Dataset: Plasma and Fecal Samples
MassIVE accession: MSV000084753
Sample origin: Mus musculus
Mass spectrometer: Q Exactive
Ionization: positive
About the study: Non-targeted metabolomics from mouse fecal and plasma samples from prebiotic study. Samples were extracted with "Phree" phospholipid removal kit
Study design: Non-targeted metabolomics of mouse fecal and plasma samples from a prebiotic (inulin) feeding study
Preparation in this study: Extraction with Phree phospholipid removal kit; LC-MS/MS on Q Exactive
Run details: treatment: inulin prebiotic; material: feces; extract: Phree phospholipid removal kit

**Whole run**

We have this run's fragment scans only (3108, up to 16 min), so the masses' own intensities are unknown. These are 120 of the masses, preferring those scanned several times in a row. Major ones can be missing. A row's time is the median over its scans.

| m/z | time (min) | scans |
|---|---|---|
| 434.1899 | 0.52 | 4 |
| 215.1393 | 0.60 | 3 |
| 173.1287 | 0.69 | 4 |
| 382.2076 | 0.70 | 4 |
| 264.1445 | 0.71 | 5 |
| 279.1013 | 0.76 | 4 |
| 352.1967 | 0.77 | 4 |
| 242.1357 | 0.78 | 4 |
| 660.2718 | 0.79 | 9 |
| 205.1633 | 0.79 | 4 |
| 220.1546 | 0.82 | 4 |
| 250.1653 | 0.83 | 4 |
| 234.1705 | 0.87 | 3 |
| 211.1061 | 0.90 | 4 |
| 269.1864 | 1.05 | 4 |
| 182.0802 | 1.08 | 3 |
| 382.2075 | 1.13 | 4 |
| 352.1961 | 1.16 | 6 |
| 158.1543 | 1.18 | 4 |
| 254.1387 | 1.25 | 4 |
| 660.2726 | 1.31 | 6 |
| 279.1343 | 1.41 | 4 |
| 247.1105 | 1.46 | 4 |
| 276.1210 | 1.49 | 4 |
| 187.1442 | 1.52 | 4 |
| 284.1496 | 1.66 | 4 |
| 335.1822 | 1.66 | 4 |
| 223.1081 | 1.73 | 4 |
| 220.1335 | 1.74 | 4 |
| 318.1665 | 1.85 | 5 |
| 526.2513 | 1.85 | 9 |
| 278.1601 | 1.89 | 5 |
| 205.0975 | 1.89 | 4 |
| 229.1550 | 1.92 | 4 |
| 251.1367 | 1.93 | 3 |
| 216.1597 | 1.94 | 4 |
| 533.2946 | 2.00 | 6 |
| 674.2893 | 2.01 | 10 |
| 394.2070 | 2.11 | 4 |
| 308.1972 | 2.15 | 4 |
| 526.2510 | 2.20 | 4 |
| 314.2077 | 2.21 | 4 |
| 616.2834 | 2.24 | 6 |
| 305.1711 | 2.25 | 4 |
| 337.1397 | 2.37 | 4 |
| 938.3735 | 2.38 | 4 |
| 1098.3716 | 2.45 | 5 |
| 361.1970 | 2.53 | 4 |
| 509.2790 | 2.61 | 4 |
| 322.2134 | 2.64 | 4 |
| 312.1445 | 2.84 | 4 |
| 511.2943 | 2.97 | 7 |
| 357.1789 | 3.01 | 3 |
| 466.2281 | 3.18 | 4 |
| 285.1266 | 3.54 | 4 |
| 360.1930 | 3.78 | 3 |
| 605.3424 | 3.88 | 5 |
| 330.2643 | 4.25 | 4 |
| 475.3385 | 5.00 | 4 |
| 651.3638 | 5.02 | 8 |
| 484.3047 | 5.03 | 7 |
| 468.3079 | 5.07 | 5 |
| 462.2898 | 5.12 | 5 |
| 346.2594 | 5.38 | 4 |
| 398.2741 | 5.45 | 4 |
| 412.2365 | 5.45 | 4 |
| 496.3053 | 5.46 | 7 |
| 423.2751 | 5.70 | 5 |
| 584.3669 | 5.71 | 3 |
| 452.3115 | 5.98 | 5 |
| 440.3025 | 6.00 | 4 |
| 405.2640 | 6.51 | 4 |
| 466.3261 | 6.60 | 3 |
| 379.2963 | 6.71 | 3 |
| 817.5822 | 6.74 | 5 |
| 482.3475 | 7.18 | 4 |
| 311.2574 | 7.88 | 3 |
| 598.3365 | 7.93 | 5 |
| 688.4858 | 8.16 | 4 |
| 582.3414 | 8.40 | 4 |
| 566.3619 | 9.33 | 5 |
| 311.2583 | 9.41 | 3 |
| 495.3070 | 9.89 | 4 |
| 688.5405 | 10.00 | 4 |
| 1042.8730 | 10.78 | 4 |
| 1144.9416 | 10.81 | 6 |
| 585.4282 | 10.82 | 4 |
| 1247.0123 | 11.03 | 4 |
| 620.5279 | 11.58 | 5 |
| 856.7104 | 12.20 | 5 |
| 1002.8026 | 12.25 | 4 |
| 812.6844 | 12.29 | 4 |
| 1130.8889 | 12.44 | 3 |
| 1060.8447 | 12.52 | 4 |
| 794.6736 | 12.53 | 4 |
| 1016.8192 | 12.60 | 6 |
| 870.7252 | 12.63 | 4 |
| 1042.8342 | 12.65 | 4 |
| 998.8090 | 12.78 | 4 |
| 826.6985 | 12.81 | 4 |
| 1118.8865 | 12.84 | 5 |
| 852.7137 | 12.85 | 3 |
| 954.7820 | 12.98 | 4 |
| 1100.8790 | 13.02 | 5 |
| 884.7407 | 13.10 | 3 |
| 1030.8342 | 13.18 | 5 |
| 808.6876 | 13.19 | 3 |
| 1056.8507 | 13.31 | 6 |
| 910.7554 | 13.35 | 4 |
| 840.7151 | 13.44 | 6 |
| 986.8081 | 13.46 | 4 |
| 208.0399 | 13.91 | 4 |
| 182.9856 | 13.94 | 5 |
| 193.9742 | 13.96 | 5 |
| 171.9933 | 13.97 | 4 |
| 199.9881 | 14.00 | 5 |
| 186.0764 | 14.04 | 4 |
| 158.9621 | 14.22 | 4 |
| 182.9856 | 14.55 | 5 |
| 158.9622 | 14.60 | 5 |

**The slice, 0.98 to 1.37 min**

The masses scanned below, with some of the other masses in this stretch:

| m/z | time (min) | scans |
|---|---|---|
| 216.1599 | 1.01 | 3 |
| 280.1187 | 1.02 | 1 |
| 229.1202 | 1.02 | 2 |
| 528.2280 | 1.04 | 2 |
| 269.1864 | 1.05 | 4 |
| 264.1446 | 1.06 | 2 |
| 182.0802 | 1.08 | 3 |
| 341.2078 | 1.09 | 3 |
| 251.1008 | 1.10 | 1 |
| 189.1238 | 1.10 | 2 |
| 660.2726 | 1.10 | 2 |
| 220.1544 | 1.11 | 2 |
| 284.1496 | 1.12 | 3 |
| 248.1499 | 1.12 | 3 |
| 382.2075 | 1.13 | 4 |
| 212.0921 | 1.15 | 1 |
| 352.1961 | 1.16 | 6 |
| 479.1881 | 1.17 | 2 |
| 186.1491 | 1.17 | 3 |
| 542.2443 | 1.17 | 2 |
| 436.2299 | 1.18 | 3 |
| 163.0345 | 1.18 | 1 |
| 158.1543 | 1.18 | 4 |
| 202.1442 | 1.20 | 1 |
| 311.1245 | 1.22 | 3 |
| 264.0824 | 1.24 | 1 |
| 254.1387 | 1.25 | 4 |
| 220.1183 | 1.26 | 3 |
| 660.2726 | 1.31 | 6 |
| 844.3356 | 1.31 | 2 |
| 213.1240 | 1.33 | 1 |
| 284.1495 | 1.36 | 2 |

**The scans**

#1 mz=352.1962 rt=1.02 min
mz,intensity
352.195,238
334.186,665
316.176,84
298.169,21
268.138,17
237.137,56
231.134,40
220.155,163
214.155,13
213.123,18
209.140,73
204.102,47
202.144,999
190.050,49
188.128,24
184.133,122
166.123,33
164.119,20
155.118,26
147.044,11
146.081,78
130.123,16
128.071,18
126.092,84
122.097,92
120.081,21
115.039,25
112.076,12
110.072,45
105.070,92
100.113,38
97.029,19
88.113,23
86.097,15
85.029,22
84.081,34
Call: Fragments: 334.186 C15H28NO7+, 220.155 C10H22NO4+, 202.144 C10H20NO3+, 184.133 C10H18NO2+, 122.097 C8H12N+, 105.070 C8H9+. Ion C15H30NO8+, likely [M+H]+ of C15H29NO8; structure open.

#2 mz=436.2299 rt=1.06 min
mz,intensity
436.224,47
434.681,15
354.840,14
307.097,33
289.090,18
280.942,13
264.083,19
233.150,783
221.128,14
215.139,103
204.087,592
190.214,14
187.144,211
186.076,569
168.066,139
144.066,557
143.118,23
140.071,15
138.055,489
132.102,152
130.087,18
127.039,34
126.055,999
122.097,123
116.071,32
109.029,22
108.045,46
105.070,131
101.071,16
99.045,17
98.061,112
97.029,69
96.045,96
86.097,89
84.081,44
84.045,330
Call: Peaks explained: 233.150 C10H21N2O4+, 204.087 C8H14NO5+, 186.076 C8H12NO4+, 126.055 C6H8NO2+. Ion C18H34N3O9+, likely [M+H]+ of C18H33N3O9; structure open. Class: Organooxygen compounds.
Ranked candidates for C18H33N3O9 [M+H]+: CC(=O)NC1C(OC(C)C(N)C(=O)NC(CC(C)C)C(=O)O)OC(CO)C(O)C1O (in silico), p=0.10; CCC(C)C(NC(=O)C(N)C(C)OC1OC(CO)C(O)C(O)C1NC(C)=O)C(=O)O (in silico), p=0.06; none of these, p=0.84

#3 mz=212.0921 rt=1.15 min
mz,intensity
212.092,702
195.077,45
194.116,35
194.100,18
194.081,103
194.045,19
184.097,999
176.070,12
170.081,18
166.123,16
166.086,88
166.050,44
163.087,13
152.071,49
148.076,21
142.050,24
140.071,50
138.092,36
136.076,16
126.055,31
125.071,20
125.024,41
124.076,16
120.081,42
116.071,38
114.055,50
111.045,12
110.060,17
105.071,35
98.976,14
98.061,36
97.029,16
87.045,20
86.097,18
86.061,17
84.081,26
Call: Peaks explained: 194.081 C10H12NO3+, 184.097 C9H14NO3+. Ion C10H14NO4+, likely [M+H]+ of C10H13NO4; structure open.

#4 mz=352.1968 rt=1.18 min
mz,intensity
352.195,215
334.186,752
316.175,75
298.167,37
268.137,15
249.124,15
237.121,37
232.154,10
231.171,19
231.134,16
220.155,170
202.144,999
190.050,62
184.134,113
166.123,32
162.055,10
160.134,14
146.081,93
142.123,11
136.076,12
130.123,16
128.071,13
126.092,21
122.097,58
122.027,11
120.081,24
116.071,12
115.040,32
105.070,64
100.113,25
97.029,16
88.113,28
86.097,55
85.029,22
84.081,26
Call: Assigned product ions: 334.186 C15H28NO7+, 316.175 C15H26NO6+, 220.155 C10H22NO4+, 202.144 C10H20NO3+, 184.134 C10H18NO2+, 146.081 C6H12NO3+. Ion C15H30NO8+, likely [M+H]+ of C15H29NO8; structure open.

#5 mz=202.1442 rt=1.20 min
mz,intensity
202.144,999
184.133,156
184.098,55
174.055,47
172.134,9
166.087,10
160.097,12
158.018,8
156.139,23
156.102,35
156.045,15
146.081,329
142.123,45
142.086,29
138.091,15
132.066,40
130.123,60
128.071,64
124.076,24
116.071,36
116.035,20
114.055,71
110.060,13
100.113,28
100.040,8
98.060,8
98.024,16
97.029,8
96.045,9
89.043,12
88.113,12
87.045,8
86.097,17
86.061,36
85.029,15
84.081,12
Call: Fragment formulas: 184.133 C10H18NO2+, 146.081 C6H12NO3+. Composition C10H20NO3+; not identified further.

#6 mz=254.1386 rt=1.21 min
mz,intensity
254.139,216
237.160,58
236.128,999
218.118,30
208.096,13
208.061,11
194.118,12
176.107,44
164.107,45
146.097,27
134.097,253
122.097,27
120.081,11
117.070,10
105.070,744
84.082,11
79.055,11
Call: Assigned ions: 236.128 C13H18NO3+, 134.097 C9H12N+, 105.070 C8H9+. Level 3: related to the [M+H]+ ion of a known compound, OCC(O)C(O)C(O)CNCCc1ccccc1, with -H2 (-2.0157 Da). So [M+H]+ of C13H19NO4. Probably two fewer hydrogens (one more ring or double bond); the site is not known.

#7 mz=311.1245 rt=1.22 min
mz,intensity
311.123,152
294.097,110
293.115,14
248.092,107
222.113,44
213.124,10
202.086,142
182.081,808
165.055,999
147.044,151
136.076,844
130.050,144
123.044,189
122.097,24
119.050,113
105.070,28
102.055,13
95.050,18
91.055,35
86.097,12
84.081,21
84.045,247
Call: Fragments: 182.081 C9H12NO3+, 165.055 C9H9O3+, 136.076 C8H10NO+. [M+H]+ of Glutamyltyrosine (C14H18N2O6); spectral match. NC(CCC(O)=NC(Cc1ccc(O)cc1)C(=O)O)C(=O)O. (Carboxylic acids and derivatives)

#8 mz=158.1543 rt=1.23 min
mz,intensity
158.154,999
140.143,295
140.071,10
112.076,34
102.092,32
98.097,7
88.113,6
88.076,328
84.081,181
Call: Assigned product ions: 140.143 C9H18N+, 102.092 C5H12NO+, 88.076 C4H10NO+, 84.081 C5H10N+. Ion C9H20NO+, likely [M+H]+ of C9H19NO; structure open.
Ranked candidates for C9H19NO [M+H]+: N-pentylbutanamide, CCCCCNC(=O)CCC, p=0.10; none of these, p=0.90

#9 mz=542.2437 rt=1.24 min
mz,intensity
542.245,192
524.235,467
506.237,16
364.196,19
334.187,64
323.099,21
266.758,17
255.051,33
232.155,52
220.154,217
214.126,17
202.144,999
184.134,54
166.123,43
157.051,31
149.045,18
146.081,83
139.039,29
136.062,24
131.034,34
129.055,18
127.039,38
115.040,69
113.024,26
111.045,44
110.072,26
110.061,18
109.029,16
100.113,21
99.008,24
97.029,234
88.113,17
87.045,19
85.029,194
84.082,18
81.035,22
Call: Assigned product ions: 524.235 C22H38NO13+, 220.154 C10H22NO4+, 202.144 C10H20NO3+, 146.081 C6H12NO3+, 97.029 C5H5O2+, 85.029 C4H5O2+. Ion C22H40NO14+, likely [M+H]+ of C22H39NO14; structure open. Class: Organooxygen compounds.

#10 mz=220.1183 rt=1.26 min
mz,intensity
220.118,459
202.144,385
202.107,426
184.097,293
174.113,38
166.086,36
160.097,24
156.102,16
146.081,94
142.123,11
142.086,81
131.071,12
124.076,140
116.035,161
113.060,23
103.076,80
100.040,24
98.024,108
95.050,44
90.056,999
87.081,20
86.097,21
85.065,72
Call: Losses: H2O (water) to 202.107, H4O2 (two waters) to 184.097. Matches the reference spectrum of pantothenic acid. Formula C9H17NO5, ion [M+H]+, structure C(=O)(O)CCNC(=O)C(O)C(C)(C)CO.

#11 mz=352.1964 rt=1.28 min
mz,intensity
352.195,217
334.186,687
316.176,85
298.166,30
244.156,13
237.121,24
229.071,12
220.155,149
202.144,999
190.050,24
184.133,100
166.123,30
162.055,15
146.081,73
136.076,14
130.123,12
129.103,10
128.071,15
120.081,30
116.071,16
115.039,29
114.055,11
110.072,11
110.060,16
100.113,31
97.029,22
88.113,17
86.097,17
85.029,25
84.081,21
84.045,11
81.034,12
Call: Ion C15H30NO8+, likely [M+H]+ of C15H29NO8; structure open.

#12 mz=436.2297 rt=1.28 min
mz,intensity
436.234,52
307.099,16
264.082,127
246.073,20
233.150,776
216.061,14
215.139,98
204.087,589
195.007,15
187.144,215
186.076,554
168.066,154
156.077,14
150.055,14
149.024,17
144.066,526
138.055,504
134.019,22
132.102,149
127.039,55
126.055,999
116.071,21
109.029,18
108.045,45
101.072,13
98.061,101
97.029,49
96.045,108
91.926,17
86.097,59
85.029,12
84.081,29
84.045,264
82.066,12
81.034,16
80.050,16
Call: Assigned product ions: 233.150 C10H21N2O4+, 204.087 C8H14NO5+, 186.076 C8H12NO4+, 126.055 C6H8NO2+. Ion C18H34N3O9+, likely [M+H]+ of C18H33N3O9; structure open. Class: Organooxygen compounds.
Ranked candidates for C18H33N3O9 [M+H]+: CC(=O)NC1C(OC(C)C(N)C(=O)NC(CC(C)C)C(=O)O)OC(CO)C(O)C1O (in silico), p=0.10; CCC(C)C(NC(=O)C(N)C(C)OC1OC(CO)C(O)C(O)C1NC(C)=O)C(=O)O (in silico), p=0.06; none of these, p=0.84

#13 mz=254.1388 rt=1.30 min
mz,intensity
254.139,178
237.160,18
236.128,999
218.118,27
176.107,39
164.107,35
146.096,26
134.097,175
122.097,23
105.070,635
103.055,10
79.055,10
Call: Assigned ions: 236.128 C13H18NO3+, 164.107 C10H14NO+, 134.097 C9H12N+, 105.070 C8H9+. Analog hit: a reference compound | OCC(O)C(O)C(O)CNCCc1ccccc1 | [M+H]+ | delta -2.0157 | -H2. Formula C13H19NO4, [M+H]+. Likely change: two fewer hydrogens (one more ring or double bond).

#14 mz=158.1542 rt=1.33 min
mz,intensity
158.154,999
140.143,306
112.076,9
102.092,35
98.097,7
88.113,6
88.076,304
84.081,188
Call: Assigned ions: 140.143 C9H18N+, 88.076 C4H10NO+, 84.081 C5H10N+. Ion C9H20NO+, likely [M+H]+ of C9H19NO; structure open.
Ranked candidates for C9H19NO [M+H]+: N-pentylbutanamide, CCCCCNC(=O)CCC, p=0.10; none of these, p=0.90

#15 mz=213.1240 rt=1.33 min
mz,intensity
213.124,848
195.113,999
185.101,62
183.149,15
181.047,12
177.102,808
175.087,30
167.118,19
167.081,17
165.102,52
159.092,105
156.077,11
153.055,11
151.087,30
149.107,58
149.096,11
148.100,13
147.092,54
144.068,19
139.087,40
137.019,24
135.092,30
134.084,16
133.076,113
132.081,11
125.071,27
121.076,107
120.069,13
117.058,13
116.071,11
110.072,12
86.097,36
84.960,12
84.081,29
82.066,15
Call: Fragments: 195.113 C10H15N2O2+, 177.102 C10H13N2O+. Ion C10H17N2O3+, likely [M+H]+ of C10H16N2O3; structure open. Class: Diazines.
Ranked candidates for C10H16N2O3 [M+H]+: OCCc1cnc(CCO)c(CCO)n1 (in silico), p=0.15; CC(O)c1nc(CCO)cnc1CCO (in silico), p=0.03; none of these, p=0.82

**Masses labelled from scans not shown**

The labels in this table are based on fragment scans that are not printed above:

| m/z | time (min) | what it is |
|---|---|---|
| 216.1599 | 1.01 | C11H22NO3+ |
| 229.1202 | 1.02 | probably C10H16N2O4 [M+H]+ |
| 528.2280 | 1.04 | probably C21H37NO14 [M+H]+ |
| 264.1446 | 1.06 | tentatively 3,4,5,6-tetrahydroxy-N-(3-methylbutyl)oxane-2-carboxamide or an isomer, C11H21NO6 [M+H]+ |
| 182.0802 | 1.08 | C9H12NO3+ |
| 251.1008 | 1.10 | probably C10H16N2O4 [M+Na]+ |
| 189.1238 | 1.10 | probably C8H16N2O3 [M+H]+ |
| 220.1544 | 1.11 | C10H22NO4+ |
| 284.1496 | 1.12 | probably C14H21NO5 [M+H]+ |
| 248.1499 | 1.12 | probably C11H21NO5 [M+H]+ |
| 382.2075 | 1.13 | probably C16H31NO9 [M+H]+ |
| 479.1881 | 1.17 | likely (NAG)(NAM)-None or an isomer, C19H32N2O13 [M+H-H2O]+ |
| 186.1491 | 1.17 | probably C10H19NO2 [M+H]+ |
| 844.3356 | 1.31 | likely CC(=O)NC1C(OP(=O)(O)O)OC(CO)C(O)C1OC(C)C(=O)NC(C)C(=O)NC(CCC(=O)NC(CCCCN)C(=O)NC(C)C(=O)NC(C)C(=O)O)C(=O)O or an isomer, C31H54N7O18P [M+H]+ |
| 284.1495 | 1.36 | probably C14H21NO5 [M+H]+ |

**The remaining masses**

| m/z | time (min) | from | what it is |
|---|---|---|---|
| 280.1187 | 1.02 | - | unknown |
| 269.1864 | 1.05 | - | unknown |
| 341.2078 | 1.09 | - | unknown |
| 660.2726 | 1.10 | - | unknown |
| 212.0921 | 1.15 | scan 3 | probably C10H13NO4 [M+H]+ |
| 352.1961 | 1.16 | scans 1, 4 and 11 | probably C15H29NO8 [M+H]+ |
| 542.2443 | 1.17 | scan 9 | probably C22H39NO14 [M+H]+ |
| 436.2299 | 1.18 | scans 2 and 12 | probably C18H33N3O9 [M+H]+ |
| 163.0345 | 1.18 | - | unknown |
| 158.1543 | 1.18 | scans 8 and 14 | probably C9H19NO [M+H]+ |
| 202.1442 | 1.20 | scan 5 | C10H20NO3+ |
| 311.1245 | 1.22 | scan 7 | putatively Glutamyltyrosine, C14H18N2O6 [M+H]+ |
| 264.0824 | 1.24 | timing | probably [M+2Na-H]+ of the molecule that gives 220.1183 (putatively pantothenic acid) |
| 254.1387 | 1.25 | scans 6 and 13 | probably C13H19NO4 [M+H]+ |
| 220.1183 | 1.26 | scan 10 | putatively pantothenic acid, C9H17NO5 [M+H]+ |
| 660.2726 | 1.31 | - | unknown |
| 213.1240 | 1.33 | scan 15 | probably C10H16N2O3 [M+H]+ |

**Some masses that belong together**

- At 1.26 min, 2 masses probably come from one molecule, putatively pantothenic acid (C9H17NO5): 220.1183 [M+H]+ and 264.0824 [M+2Na-H]+.